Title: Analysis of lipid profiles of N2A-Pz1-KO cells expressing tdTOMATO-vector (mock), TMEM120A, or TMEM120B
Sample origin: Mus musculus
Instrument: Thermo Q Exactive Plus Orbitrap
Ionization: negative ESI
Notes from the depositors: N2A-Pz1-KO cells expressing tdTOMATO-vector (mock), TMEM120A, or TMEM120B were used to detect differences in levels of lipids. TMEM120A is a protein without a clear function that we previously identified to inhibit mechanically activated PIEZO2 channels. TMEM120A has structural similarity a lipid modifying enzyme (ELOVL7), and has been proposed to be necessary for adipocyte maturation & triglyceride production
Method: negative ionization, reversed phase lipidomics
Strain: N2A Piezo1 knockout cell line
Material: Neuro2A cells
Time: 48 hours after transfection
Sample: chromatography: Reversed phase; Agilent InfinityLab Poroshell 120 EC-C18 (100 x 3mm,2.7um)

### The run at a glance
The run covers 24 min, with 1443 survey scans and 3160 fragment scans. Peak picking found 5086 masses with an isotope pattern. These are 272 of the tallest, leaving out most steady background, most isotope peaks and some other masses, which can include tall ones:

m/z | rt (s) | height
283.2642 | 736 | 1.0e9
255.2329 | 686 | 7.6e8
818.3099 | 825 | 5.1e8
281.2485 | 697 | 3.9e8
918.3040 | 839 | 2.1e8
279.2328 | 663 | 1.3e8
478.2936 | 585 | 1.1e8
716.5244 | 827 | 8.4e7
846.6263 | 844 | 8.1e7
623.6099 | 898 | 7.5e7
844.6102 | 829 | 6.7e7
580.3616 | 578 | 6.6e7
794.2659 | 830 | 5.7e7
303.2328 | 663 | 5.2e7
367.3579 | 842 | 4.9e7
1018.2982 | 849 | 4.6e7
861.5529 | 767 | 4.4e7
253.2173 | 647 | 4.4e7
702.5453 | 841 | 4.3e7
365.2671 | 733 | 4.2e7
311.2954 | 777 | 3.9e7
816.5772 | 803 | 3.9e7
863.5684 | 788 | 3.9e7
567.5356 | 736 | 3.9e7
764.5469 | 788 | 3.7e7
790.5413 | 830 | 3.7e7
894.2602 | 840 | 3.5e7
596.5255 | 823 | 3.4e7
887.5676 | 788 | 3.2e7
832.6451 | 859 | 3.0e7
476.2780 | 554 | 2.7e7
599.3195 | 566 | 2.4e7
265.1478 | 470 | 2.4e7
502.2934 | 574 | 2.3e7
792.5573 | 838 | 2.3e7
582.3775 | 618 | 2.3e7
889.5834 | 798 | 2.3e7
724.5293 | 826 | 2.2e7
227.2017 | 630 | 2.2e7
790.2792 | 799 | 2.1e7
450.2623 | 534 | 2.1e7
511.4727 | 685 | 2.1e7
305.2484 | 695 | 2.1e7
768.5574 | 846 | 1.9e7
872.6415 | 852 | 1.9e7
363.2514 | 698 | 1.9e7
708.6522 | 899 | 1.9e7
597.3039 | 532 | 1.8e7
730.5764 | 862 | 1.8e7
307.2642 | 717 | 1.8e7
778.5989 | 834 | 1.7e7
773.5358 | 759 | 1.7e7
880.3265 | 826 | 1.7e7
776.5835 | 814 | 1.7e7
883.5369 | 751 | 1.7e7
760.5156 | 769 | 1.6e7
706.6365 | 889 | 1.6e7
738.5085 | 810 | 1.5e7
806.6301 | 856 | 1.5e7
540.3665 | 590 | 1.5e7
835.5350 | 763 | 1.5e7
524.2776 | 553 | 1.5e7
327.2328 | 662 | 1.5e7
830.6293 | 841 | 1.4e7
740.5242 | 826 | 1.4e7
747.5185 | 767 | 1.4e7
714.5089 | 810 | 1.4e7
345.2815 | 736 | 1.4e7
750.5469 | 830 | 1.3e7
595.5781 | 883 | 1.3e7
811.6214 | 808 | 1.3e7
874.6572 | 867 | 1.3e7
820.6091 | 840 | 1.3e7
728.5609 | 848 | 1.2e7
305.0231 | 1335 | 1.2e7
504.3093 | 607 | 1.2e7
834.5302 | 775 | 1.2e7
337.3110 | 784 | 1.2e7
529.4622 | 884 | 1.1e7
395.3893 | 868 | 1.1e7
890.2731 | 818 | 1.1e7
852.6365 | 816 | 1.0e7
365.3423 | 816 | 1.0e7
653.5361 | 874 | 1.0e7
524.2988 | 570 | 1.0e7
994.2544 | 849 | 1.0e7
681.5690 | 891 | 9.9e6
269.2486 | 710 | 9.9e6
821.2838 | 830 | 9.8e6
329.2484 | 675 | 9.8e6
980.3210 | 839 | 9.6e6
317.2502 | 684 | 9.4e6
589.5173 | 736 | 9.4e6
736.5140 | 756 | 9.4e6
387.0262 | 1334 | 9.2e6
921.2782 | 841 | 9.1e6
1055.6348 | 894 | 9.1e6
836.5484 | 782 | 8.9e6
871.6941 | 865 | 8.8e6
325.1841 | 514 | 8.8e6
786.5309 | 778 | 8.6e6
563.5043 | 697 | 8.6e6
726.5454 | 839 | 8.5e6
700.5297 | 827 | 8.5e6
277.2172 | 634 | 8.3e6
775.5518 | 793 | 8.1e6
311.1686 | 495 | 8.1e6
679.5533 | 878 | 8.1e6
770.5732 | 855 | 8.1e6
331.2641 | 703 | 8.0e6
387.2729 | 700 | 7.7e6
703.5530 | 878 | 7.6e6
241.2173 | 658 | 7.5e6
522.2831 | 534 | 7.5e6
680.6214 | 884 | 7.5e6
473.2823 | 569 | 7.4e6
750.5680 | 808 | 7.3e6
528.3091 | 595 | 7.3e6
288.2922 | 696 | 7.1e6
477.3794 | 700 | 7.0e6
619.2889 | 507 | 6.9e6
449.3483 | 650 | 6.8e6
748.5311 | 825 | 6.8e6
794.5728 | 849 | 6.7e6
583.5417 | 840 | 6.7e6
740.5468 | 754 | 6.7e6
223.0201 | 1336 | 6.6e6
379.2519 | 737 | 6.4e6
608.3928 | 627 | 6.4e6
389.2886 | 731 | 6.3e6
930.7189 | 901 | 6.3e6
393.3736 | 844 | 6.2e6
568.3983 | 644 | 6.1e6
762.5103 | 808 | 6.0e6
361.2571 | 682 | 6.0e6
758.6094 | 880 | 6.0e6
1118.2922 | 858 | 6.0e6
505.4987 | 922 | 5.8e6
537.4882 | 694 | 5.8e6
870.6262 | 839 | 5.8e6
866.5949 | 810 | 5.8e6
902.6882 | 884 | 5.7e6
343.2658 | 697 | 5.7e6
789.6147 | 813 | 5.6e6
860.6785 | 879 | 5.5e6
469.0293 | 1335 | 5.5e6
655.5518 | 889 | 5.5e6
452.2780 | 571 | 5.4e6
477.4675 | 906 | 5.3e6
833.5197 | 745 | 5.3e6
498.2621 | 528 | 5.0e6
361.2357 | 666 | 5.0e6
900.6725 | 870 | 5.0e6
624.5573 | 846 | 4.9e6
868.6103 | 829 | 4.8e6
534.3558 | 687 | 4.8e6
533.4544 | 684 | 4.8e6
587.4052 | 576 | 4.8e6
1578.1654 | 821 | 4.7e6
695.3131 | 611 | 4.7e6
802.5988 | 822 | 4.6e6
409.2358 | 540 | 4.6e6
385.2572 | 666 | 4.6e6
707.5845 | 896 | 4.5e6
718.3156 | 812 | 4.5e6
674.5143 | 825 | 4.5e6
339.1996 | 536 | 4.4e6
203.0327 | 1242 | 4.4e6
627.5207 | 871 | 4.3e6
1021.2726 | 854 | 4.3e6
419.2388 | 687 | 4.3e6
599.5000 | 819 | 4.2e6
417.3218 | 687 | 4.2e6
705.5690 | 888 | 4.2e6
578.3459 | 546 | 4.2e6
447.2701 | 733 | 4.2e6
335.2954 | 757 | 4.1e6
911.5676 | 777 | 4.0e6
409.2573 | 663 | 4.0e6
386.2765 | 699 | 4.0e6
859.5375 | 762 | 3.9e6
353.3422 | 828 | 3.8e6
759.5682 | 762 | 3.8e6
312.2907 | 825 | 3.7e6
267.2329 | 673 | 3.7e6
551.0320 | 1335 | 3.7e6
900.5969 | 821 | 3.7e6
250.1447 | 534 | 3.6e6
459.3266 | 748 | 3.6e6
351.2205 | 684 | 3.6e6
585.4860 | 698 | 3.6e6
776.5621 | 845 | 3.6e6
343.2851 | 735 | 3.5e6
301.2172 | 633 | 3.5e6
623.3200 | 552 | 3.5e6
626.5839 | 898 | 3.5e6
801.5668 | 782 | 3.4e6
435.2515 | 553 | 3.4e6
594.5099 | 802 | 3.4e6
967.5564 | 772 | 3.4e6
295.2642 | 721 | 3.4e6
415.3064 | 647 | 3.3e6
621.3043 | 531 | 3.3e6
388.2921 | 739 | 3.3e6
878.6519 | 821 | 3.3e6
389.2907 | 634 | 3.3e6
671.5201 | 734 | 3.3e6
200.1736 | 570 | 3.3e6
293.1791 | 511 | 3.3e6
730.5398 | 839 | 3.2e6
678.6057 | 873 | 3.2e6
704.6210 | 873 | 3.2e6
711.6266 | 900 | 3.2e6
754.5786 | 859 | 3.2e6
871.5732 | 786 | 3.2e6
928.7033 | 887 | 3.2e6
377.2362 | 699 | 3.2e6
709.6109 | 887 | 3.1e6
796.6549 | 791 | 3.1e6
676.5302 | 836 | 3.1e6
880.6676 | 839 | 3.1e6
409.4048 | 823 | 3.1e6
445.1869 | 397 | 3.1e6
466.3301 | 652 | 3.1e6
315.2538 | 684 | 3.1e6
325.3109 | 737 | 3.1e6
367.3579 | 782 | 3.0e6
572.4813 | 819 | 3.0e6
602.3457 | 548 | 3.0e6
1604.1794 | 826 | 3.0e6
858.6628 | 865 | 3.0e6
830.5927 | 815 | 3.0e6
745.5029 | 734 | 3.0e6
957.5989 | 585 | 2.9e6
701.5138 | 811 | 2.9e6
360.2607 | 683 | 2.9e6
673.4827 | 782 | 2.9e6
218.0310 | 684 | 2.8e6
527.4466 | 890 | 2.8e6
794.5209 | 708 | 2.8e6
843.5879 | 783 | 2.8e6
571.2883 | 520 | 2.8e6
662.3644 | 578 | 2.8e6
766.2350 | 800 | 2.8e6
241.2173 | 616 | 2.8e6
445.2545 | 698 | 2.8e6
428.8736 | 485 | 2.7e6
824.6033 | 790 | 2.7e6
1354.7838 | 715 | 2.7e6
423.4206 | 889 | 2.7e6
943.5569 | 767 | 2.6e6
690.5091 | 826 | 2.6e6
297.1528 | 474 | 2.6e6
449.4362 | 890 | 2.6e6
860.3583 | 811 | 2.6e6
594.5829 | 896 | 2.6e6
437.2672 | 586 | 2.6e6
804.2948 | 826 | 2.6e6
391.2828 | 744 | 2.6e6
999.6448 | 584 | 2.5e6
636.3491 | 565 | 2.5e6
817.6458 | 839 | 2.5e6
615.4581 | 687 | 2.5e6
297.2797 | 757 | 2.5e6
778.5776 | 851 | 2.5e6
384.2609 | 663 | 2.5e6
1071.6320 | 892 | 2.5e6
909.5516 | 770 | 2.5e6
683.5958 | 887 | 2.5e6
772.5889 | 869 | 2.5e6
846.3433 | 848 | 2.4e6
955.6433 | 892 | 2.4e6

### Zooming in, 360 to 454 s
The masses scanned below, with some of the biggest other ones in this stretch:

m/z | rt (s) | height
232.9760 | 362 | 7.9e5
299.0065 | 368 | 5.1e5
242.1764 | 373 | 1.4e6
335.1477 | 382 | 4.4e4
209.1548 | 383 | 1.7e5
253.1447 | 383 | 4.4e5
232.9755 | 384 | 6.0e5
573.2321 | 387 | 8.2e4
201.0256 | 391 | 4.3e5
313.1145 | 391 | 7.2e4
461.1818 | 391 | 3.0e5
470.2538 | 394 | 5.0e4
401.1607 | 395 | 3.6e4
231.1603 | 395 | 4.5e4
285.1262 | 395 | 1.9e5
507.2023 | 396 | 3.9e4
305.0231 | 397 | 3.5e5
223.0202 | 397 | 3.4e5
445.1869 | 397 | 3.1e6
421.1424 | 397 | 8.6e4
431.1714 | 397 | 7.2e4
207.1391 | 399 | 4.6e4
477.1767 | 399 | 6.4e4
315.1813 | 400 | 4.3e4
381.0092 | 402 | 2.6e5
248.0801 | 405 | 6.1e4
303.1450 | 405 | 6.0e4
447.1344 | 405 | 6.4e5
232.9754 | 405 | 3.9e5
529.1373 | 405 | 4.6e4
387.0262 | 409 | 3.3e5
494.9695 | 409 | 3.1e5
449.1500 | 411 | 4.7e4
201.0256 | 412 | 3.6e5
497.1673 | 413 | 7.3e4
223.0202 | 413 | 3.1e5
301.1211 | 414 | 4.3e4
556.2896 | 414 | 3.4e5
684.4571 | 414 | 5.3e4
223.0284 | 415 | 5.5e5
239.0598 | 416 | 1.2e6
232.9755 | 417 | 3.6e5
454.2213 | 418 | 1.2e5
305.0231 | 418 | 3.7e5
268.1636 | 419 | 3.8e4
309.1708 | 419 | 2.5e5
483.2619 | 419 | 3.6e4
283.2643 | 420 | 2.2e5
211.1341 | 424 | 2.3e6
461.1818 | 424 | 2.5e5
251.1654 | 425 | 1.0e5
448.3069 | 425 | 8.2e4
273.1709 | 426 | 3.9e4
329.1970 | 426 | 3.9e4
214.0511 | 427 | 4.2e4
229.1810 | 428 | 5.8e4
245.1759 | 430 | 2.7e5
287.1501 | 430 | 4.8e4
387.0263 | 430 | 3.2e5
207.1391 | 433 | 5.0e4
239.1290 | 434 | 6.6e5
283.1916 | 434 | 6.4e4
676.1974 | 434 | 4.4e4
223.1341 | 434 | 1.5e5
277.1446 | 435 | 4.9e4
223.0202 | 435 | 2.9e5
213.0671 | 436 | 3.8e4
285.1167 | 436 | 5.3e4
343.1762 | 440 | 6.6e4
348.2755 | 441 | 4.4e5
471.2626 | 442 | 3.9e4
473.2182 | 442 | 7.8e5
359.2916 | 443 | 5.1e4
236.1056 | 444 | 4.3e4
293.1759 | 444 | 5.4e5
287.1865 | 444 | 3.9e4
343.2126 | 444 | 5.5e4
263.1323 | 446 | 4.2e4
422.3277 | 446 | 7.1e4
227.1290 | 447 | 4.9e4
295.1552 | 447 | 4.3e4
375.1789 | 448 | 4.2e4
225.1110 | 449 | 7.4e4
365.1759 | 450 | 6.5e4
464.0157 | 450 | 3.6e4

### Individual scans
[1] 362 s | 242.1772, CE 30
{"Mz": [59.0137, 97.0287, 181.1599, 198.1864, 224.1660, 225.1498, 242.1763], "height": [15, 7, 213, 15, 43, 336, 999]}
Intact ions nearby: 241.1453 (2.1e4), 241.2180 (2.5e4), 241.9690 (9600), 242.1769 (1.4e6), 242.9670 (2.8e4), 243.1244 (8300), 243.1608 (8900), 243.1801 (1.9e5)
C13H24NO3-; most likely C13H25NO3 as [M-H]-. No structure assigned. (p = 1.00).
Ranked candidates for C13H25NO3 [M-H]-: 13-amino-13-oxotridecanoic acid, NC(=O)CCCCCCCCCCCC(=O)O (in silico) 17%; none of these 83%
Peak assignments: 59.0137: C2H3O2- (C11H21NO lost); 181.1599: C12H21O- (CH3NO2 lost); 198.1864: C12H24NO- (CO2 lost); 224.1660: C13H22NO2- (H2O lost); 225.1498: C13H21O3- (NH3 lost); 242.1763: precursor

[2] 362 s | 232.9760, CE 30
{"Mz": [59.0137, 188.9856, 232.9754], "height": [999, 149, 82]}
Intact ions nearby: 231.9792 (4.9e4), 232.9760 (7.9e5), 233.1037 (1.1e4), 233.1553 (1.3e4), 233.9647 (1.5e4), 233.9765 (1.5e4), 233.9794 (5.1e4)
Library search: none. Ranked ion formulas (unconfirmed): C7H5O7S-, score 0.88. The first would be C7H6O7S as [M-H]-. Neutral losses: CO2 to 188.9856. By mass alone: 59.0137 C2H3O2-.

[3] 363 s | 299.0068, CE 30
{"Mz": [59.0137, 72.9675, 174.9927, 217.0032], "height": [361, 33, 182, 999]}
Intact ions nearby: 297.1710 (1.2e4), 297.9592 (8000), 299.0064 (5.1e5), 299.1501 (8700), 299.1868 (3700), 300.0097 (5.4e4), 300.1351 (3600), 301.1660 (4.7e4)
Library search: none. Ranked ion formulas (unconfirmed): C8H11O10S-, score 0.11. By mass alone: 59.0137 C2H3O2-.

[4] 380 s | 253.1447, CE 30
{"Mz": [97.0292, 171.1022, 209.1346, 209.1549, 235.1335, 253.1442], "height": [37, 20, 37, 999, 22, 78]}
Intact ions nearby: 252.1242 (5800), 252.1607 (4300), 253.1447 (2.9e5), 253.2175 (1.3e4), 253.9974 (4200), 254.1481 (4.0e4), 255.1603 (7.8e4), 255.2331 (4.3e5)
C14H21O4-; most likely C14H22O4 as [M-H]-. No structure assigned. (p = 0.74).
Ranked candidates for C14H22O4 [M-H]-: C=C1C(=O)OC(CCCCCCCC)C1C(=O)O 13%; none of these 87%
Peak assignments: 209.1549: C13H21O2- (CO2 lost); 253.1442: precursor

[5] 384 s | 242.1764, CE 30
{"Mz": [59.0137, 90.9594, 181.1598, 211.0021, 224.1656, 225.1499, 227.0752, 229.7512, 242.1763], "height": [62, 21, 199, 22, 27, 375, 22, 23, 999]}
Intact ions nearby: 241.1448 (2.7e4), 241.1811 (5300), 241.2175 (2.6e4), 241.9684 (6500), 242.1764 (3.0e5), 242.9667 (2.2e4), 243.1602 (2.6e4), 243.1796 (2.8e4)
C13H24NO3-; most likely C13H25NO3 as [M-H]-. No structure assigned. (p = 0.98). Likely class: Fatty Acyls.
Ranked candidates for C13H25NO3 [M-H]-: 13-amino-13-oxotridecanoic acid, NC(=O)CCCCCCCCCCCC(=O)O (in silico) 17%; none of these 83%
Peak assignments: 59.0137: C2H3O2- (C11H21NO lost); 181.1598: C12H21O- (CH3NO2 lost); 224.1656: C13H22NO2- (H2O lost); 225.1499: C13H21O3- (NH3 lost); 242.1763: precursor

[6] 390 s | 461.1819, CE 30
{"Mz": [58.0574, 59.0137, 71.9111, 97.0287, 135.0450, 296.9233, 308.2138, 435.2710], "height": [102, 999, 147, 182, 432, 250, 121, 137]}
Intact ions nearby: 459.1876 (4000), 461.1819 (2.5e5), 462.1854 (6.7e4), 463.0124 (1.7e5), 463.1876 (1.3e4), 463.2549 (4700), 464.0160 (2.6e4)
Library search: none. Ranked ion formulas (unconfirmed): C24H29O9-, score 0.65. The first would be C24H30O9 as [M-H]-. If C24H29O9-: peaks explained: 135.0450 C8H7O2-, 97.0287 C5H5O2-, 59.0137 C2H3O2-.

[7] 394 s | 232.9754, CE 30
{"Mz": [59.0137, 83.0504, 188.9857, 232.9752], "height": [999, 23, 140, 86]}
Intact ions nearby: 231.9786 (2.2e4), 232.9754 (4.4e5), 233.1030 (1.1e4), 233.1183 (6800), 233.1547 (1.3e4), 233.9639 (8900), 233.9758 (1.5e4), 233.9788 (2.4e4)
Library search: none. Ranked ion formulas (unconfirmed): C7H5O7S-, score 0.33. Neutral losses: CO2 to 188.9857. By mass alone: 59.0137 C2H3O2-.

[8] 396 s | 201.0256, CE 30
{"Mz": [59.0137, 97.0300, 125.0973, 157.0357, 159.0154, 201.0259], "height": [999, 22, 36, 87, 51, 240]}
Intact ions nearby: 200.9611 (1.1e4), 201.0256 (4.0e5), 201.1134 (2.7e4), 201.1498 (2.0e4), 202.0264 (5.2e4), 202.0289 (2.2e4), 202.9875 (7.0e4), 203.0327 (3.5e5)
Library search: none. Ranked ion formulas (unconfirmed): C5H5N4O5-, score 0.32.

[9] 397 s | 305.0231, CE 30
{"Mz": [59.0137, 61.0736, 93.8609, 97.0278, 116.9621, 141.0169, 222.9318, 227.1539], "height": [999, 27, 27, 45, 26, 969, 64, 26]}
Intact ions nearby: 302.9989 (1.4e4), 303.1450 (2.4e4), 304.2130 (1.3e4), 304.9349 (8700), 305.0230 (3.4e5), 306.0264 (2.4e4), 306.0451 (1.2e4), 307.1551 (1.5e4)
Probably not a sample metabolite as such: salt cluster ion, C8H12O8Na3-. (p = 0.96)

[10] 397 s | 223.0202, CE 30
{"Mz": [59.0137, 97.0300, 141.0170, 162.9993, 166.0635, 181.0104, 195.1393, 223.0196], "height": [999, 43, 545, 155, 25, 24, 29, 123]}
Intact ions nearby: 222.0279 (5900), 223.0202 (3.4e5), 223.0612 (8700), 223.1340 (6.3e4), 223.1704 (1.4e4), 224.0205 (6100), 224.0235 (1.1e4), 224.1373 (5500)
Probably not a sample metabolite as such: salt cluster ion, C6H9O6Na2-. (p = 0.97)

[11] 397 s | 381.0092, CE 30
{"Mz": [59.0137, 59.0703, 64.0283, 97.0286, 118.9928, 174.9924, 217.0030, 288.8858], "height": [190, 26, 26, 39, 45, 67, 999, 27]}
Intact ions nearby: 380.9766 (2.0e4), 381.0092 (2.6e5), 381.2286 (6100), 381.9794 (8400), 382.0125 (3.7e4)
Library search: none. Ranked ion formulas (unconfirmed): C9H10N4O11P-, score 0.28. By mass alone: 59.0137 C2H3O2-.

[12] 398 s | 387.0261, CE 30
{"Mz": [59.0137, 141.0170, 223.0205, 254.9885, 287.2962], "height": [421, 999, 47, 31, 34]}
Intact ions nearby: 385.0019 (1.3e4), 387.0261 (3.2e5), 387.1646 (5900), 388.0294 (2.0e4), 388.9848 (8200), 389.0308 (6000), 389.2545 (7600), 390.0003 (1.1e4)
Probably not a sample metabolite as such: salt cluster ion, C10H15O10Na4-. (p = 0.86)

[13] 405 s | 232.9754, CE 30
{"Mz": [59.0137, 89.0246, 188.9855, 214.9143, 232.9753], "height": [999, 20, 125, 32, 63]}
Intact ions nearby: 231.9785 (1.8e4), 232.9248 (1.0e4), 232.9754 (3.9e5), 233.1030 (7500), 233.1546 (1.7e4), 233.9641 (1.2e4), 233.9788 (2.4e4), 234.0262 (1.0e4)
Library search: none. Ranked ion formulas (unconfirmed): C7H5O7S-, score 0.41. Neutral losses: CO2 to 188.9855. By mass alone: 59.0137 C2H3O2-.

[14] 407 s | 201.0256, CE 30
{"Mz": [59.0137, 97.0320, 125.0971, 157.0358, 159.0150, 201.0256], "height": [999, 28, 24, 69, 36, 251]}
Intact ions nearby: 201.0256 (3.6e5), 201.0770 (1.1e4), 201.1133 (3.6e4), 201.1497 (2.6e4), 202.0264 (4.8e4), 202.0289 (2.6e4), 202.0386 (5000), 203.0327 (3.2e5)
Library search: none. Ranked ion formulas (unconfirmed): C5H5N4O5-, score 0.33.

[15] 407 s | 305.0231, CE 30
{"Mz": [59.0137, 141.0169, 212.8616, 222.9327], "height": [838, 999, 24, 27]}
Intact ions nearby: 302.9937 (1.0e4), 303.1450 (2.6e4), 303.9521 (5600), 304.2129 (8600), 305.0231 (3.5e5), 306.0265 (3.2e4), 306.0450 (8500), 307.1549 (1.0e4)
Probably not a sample metabolite as such: salt cluster ion, C8H12O8Na3-. (p = 0.96)

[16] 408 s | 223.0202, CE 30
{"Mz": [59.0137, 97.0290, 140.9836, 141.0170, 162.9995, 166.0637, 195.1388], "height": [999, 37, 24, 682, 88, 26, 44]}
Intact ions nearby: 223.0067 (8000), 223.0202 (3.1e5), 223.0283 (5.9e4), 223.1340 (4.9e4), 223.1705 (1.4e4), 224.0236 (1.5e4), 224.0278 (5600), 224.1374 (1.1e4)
Probably not a sample metabolite as such: salt cluster ion, C6H9O6Na2-. (p = 0.97)

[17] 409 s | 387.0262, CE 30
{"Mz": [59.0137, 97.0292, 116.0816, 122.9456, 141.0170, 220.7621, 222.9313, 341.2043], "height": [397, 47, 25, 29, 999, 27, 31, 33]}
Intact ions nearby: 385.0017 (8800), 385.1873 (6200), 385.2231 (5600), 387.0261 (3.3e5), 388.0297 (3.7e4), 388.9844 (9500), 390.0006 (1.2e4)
Probably not a sample metabolite as such: salt cluster ion, C10H15O10Na4-. (p = 0.85)

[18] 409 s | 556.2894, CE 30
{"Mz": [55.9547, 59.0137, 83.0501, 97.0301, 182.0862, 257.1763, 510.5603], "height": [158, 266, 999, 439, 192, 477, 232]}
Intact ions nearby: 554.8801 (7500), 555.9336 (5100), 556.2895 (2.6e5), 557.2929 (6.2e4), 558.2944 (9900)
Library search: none. Ranked ion formulas (unconfirmed): C24H47NO11P-, score 0.65. The first would be C24H48NO11P as [M-H]-. If C24H47NO11P-: fragment formulas: 257.1763 C14H25O4-, 97.0301 C5H5O2-, 83.0501 C5H7O-, 59.0137 C2H3O2-.

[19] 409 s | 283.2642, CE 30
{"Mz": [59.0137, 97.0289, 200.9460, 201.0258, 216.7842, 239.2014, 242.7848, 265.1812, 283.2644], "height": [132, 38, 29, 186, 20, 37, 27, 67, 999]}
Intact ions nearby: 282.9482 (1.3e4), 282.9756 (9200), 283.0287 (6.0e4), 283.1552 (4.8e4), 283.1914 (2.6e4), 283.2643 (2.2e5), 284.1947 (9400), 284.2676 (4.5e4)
The ion is C18H35O2-.

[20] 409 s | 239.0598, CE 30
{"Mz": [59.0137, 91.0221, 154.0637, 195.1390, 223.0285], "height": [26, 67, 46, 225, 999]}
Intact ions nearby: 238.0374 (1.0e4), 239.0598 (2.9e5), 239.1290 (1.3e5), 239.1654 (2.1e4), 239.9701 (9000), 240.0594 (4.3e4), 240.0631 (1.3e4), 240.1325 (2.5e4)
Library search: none. Ranked ion formulas (unconfirmed): C8H15O6S-, score 0.80. The first would be C8H16O6S as [M-H]-. If C8H15O6S-: peaks explained: 223.0285 C7H11O6S-, 91.0221 C3H7OS-.

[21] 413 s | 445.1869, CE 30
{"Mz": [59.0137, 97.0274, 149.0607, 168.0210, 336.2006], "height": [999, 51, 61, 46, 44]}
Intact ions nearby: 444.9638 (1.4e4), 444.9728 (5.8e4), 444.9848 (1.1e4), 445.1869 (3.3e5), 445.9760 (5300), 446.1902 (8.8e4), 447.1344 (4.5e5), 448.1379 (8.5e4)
C24H29O8-; most likely C24H30O8 as [M-H]-. No structure assigned. (p = 0.70).
Peak assignments: 59.0137: C2H3O2-; 149.0607: C9H9O2-

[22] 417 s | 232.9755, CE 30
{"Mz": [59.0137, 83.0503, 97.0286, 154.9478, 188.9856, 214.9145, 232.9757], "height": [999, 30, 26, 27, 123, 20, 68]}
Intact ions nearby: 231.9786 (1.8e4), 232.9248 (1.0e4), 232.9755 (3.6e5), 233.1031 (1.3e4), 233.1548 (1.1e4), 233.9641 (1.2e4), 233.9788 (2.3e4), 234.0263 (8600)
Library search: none. Ranked ion formulas (unconfirmed): C7H5O7S-, score 0.49. Neutral losses: CO2 to 188.9856. By mass alone: 59.0137 C2H3O2-.

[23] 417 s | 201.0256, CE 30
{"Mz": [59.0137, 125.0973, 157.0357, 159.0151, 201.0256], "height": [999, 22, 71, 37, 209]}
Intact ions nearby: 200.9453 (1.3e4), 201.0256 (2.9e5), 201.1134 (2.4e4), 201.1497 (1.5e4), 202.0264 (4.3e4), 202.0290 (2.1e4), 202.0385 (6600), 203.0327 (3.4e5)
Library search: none. Ranked ion formulas (unconfirmed): C5H5N4O5-, score 0.24.

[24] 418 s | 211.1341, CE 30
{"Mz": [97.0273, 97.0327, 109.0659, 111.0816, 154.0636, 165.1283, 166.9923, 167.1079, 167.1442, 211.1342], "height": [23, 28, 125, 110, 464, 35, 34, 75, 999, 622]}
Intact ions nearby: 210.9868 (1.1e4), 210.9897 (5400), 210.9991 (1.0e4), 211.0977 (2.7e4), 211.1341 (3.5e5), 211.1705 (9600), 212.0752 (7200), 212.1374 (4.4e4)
C12H19O3-; most likely C12H20O3 as [M-H]-. No structure assigned. (p = 0.98).
Ranked candidates for C12H20O3 [M-H]-: 2-tert-butyl-5,5-dimethyl-4-oxohex-2-enoic acid, CC(C)(C)C(=O)C=C(C(=O)O)C(C)(C)C 6%; 3,3-bis(2-methylpropyl)oxolane-2,5-dione, CC(C)CC1(CC(C)C)CC(=O)OC1=O 6%; 3,5-ditert-butyl-5-hydroxyfuran-2-one, CC(C)(C)C1=CC(O)(C(C)(C)C)OC1=O 6%; 3,4-ditert-butyloxolane-2,5-dione, CC(C)(C)C1C(=O)OC(=O)C1C(C)(C)C 3%; none of these 79%
Peak assignments: 109.0659: C7H9O- (C5H10O2 lost); 111.0816: C7H11O- (C5H8O2 lost); 154.0636: C8H10O3-•; 167.1079: C10H15O2- (C2H4O lost); 167.1442: C11H19O- (CO2 lost); 211.1342: precursor

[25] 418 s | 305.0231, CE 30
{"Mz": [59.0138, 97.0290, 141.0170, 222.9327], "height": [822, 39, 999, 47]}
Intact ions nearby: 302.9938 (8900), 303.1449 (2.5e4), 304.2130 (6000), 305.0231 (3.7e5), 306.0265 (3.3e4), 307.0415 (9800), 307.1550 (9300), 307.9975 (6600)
Probably not a sample metabolite as such: salt cluster ion, C8H12O8Na3-. (p = 0.96)

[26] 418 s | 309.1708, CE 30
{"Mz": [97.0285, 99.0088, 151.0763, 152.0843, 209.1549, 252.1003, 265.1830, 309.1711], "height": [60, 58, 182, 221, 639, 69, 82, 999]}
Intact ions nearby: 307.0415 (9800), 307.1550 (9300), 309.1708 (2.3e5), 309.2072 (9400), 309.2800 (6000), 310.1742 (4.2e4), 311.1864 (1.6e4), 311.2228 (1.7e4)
C17H25O5-; most likely C17H26O5 as [M-H]-. No structure assigned. (p = 0.95).
Peak assignments: 97.0285: C5H5O2-; 99.0088: C4H3O3-; 151.0763: C9H11O2- (C8H14O3 lost); 152.0843: C9H12O2-•; 209.1549: C13H21O2- (C4H4O3 lost); 252.1003: C13H16O5-•; 265.1830: C16H25O3- (CO2 lost); 309.1711: precursor

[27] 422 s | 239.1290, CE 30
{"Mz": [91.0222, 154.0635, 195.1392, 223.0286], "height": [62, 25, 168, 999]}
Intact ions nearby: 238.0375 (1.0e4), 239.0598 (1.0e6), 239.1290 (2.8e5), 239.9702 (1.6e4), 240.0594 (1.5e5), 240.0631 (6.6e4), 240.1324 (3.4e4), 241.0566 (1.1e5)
C13H19O4-; most likely C13H20O4 as [M-H]-. No structure assigned. Much of the strong signal is not assigned to this ion. The spectrum may be mixed.

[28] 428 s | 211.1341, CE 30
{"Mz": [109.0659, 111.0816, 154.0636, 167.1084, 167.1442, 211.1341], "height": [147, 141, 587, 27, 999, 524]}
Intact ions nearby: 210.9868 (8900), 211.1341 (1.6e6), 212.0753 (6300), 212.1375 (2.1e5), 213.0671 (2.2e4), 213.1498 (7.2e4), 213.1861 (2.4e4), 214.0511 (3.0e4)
C12H19O3-; most likely C12H20O3 as [M-H]-. No structure assigned. (p = 0.99).
Ranked candidates for C12H20O3 [M-H]-: 2-tert-butyl-5,5-dimethyl-4-oxohex-2-enoic acid, CC(C)(C)C(=O)C=C(C(=O)O)C(C)(C)C 6%; 3,3-bis(2-methylpropyl)oxolane-2,5-dione, CC(C)CC1(CC(C)C)CC(=O)OC1=O 6%; 3,5-ditert-butyl-5-hydroxyfuran-2-one, CC(C)(C)C1=CC(O)(C(C)(C)C)OC1=O 6%; 3,4-ditert-butyloxolane-2,5-dione, CC(C)(C)C1C(=O)OC(=O)C1C(C)(C)C 3%; none of these 79%
Peak assignments: 109.0659: C7H9O- (C5H10O2 lost); 111.0816: C7H11O- (C5H8O2 lost); 154.0636: C8H10O3-•; 167.1442: C11H19O- (CO2 lost); 211.1341: precursor

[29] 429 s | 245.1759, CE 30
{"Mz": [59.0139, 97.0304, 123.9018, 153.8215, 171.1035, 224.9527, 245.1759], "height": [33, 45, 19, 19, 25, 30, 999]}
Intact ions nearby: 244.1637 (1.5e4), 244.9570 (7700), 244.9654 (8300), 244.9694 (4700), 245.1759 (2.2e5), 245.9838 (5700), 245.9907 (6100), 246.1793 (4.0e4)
Best ion formula, uncertain: C13H25O4-. (p = 0.72).
Peak assignments: 59.0139: C2H3O2- (C11H22O2 lost); 97.0304: C5H5O2-; 171.1035: C9H15O3- (C4H10O lost); 245.1759: precursor

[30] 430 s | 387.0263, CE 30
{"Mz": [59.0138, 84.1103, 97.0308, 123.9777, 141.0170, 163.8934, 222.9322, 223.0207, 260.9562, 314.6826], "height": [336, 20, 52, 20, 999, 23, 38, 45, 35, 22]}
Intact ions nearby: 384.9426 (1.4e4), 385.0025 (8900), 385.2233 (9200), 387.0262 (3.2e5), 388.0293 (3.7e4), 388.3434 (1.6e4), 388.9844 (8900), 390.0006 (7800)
Probably not a sample metabolite as such: salt cluster ion, C10H15O10Na4-. (p = 0.86)

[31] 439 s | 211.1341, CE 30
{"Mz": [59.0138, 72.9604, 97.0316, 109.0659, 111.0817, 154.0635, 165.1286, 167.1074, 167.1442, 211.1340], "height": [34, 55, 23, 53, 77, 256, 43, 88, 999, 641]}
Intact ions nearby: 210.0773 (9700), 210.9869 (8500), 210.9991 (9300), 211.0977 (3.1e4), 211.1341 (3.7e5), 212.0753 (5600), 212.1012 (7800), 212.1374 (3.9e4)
C12H19O3-; most likely C12H20O3 as [M-H]-. No structure assigned. (p = 0.96).
Ranked candidates for C12H20O3 [M-H]-: 2-tert-butyl-5,5-dimethyl-4-oxohex-2-enoic acid, CC(C)(C)C(=O)C=C(C(=O)O)C(C)(C)C 6%; 3,3-bis(2-methylpropyl)oxolane-2,5-dione, CC(C)CC1(CC(C)C)CC(=O)OC1=O 6%; 3,5-ditert-butyl-5-hydroxyfuran-2-one, CC(C)(C)C1=CC(O)(C(C)(C)C)OC1=O 6%; 3,4-ditert-butyloxolane-2,5-dione, CC(C)(C)C1C(=O)OC(=O)C1C(C)(C)C 3%; none of these 79%
Peak assignments: 109.0659: C7H9O- (C5H10O2 lost); 111.0817: C7H11O- (C5H8O2 lost); 154.0635: C8H10O3-•; 165.1286: C11H17O- (CH2O2 lost); 167.1074: C10H15O2- (C2H4O lost); 167.1442: C11H19O- (CO2 lost); 211.1340: precursor

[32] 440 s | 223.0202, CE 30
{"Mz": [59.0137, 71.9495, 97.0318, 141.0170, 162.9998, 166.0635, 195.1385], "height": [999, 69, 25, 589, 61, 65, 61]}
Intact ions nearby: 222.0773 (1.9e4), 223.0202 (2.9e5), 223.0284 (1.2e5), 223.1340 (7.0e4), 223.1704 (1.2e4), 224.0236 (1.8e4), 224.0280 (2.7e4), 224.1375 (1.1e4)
Probably not a sample metabolite as such: salt cluster ion, C6H9O6Na2-. (p = 0.97)

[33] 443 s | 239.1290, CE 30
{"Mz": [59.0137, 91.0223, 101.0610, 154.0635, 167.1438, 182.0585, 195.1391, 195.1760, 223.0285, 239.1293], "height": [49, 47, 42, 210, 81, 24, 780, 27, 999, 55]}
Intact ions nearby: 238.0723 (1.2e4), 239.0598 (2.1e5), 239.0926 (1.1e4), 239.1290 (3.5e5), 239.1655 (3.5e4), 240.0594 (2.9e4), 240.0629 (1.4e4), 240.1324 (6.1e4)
C13H19O4-; most likely C13H20O4 as [M-H]-. No structure assigned. Much of the strong signal is not assigned to this ion.

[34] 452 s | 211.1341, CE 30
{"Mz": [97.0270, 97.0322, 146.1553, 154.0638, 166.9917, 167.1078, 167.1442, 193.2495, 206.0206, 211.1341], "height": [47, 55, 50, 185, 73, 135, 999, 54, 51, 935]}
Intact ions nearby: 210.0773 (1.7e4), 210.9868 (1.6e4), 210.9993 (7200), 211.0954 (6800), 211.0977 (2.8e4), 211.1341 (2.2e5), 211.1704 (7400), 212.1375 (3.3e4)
C12H19O3-; most likely C12H20O3 as [M-H]-. No structure assigned. (p = 0.95).
Peak assignments: 154.0638: C8H10O3-•; 167.1078: C10H15O2- (C2H4O lost); 167.1442: C11H19O- (CO2 lost); 211.1341: precursor

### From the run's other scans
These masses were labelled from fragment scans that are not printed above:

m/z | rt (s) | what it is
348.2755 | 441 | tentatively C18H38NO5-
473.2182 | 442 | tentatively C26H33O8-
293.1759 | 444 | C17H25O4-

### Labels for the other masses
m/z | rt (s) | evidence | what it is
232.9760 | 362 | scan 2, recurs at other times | unassigned (perhaps background, or a peak's tail)
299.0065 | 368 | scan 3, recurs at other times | unassigned (perhaps background, or a peak's tail)
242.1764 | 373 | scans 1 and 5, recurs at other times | probably C13H25NO3 [M-H]- (perhaps background, or a peak's tail)
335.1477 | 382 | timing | probably [M-H+CH3COONa]- of the molecule that gives 253.1447 (C14H22O4)
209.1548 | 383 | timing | probably an in-source fragment of the molecule that gives 253.1447 (C14H22O4)
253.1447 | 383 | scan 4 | probably C14H22O4 [M-H]-
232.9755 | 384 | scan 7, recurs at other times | unassigned (perhaps background, or a peak's tail)
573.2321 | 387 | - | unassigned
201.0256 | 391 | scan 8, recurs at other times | unassigned (perhaps background, or a peak's tail)
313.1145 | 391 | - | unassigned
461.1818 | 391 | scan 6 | unassigned
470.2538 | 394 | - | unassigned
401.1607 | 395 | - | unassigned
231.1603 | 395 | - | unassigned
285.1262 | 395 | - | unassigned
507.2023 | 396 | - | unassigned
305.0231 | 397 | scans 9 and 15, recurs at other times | probably a salt cluster ion (perhaps background, or a peak's tail)
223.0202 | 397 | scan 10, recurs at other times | probably a salt cluster ion (perhaps background, or a peak's tail)
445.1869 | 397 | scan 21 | probably C24H30O8 [M-H]-
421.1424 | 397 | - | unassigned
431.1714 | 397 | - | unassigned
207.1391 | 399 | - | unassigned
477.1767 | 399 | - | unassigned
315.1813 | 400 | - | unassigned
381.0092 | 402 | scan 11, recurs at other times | unassigned (perhaps background, or a peak's tail)
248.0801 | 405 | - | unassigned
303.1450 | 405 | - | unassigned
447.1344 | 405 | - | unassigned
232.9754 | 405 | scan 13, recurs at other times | unassigned (perhaps background, or a peak's tail)
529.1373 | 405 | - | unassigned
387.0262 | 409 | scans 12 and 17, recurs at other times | probably a salt cluster ion (perhaps background, or a peak's tail)
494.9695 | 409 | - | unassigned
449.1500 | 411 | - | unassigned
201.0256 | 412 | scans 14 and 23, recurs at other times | unassigned (perhaps background, or a peak's tail)
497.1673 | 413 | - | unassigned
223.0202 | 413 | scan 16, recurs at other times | probably a salt cluster ion (perhaps background, or a peak's tail)
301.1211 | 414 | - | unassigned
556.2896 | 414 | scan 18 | unassigned
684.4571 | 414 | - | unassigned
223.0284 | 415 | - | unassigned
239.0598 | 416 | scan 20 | unassigned
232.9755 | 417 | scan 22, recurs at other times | unassigned (perhaps background, or a peak's tail)
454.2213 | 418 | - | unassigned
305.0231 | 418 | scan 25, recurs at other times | probably a salt cluster ion (perhaps background, or a peak's tail)
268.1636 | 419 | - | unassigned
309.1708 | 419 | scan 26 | probably C17H26O5 [M-H]-
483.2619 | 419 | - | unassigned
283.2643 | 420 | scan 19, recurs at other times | probably C18H35O2- (perhaps background, or a peak's tail)
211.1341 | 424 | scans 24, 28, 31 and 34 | probably C12H20O3 [M-H]-
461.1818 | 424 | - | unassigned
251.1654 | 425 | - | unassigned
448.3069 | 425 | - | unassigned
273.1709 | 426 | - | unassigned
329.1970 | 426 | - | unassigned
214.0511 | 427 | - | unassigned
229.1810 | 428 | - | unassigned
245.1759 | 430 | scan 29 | tentatively C13H25O4-
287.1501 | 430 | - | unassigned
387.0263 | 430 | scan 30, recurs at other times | probably a salt cluster ion (perhaps background, or a peak's tail)
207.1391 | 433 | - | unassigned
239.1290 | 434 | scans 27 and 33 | probably C13H20O4 [M-H]- (the spectrum may be mixed)
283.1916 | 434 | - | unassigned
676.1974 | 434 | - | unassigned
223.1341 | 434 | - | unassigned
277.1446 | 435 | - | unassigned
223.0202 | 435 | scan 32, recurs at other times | probably a salt cluster ion (perhaps background, or a peak's tail)
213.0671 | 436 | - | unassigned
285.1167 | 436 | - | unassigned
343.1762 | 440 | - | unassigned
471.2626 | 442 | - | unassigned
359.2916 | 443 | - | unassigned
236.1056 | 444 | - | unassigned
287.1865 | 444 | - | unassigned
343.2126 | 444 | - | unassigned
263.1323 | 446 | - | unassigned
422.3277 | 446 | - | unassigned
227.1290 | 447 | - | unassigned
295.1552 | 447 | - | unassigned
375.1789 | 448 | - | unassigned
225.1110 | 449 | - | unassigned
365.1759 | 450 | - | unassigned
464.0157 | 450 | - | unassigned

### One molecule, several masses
- At 383 s, 3 masses probably come from one molecule, C14H22O4: 253.1447 [M-H]-, 335.1477 [M-H+CH3COONa]- and 209.1548 fragment.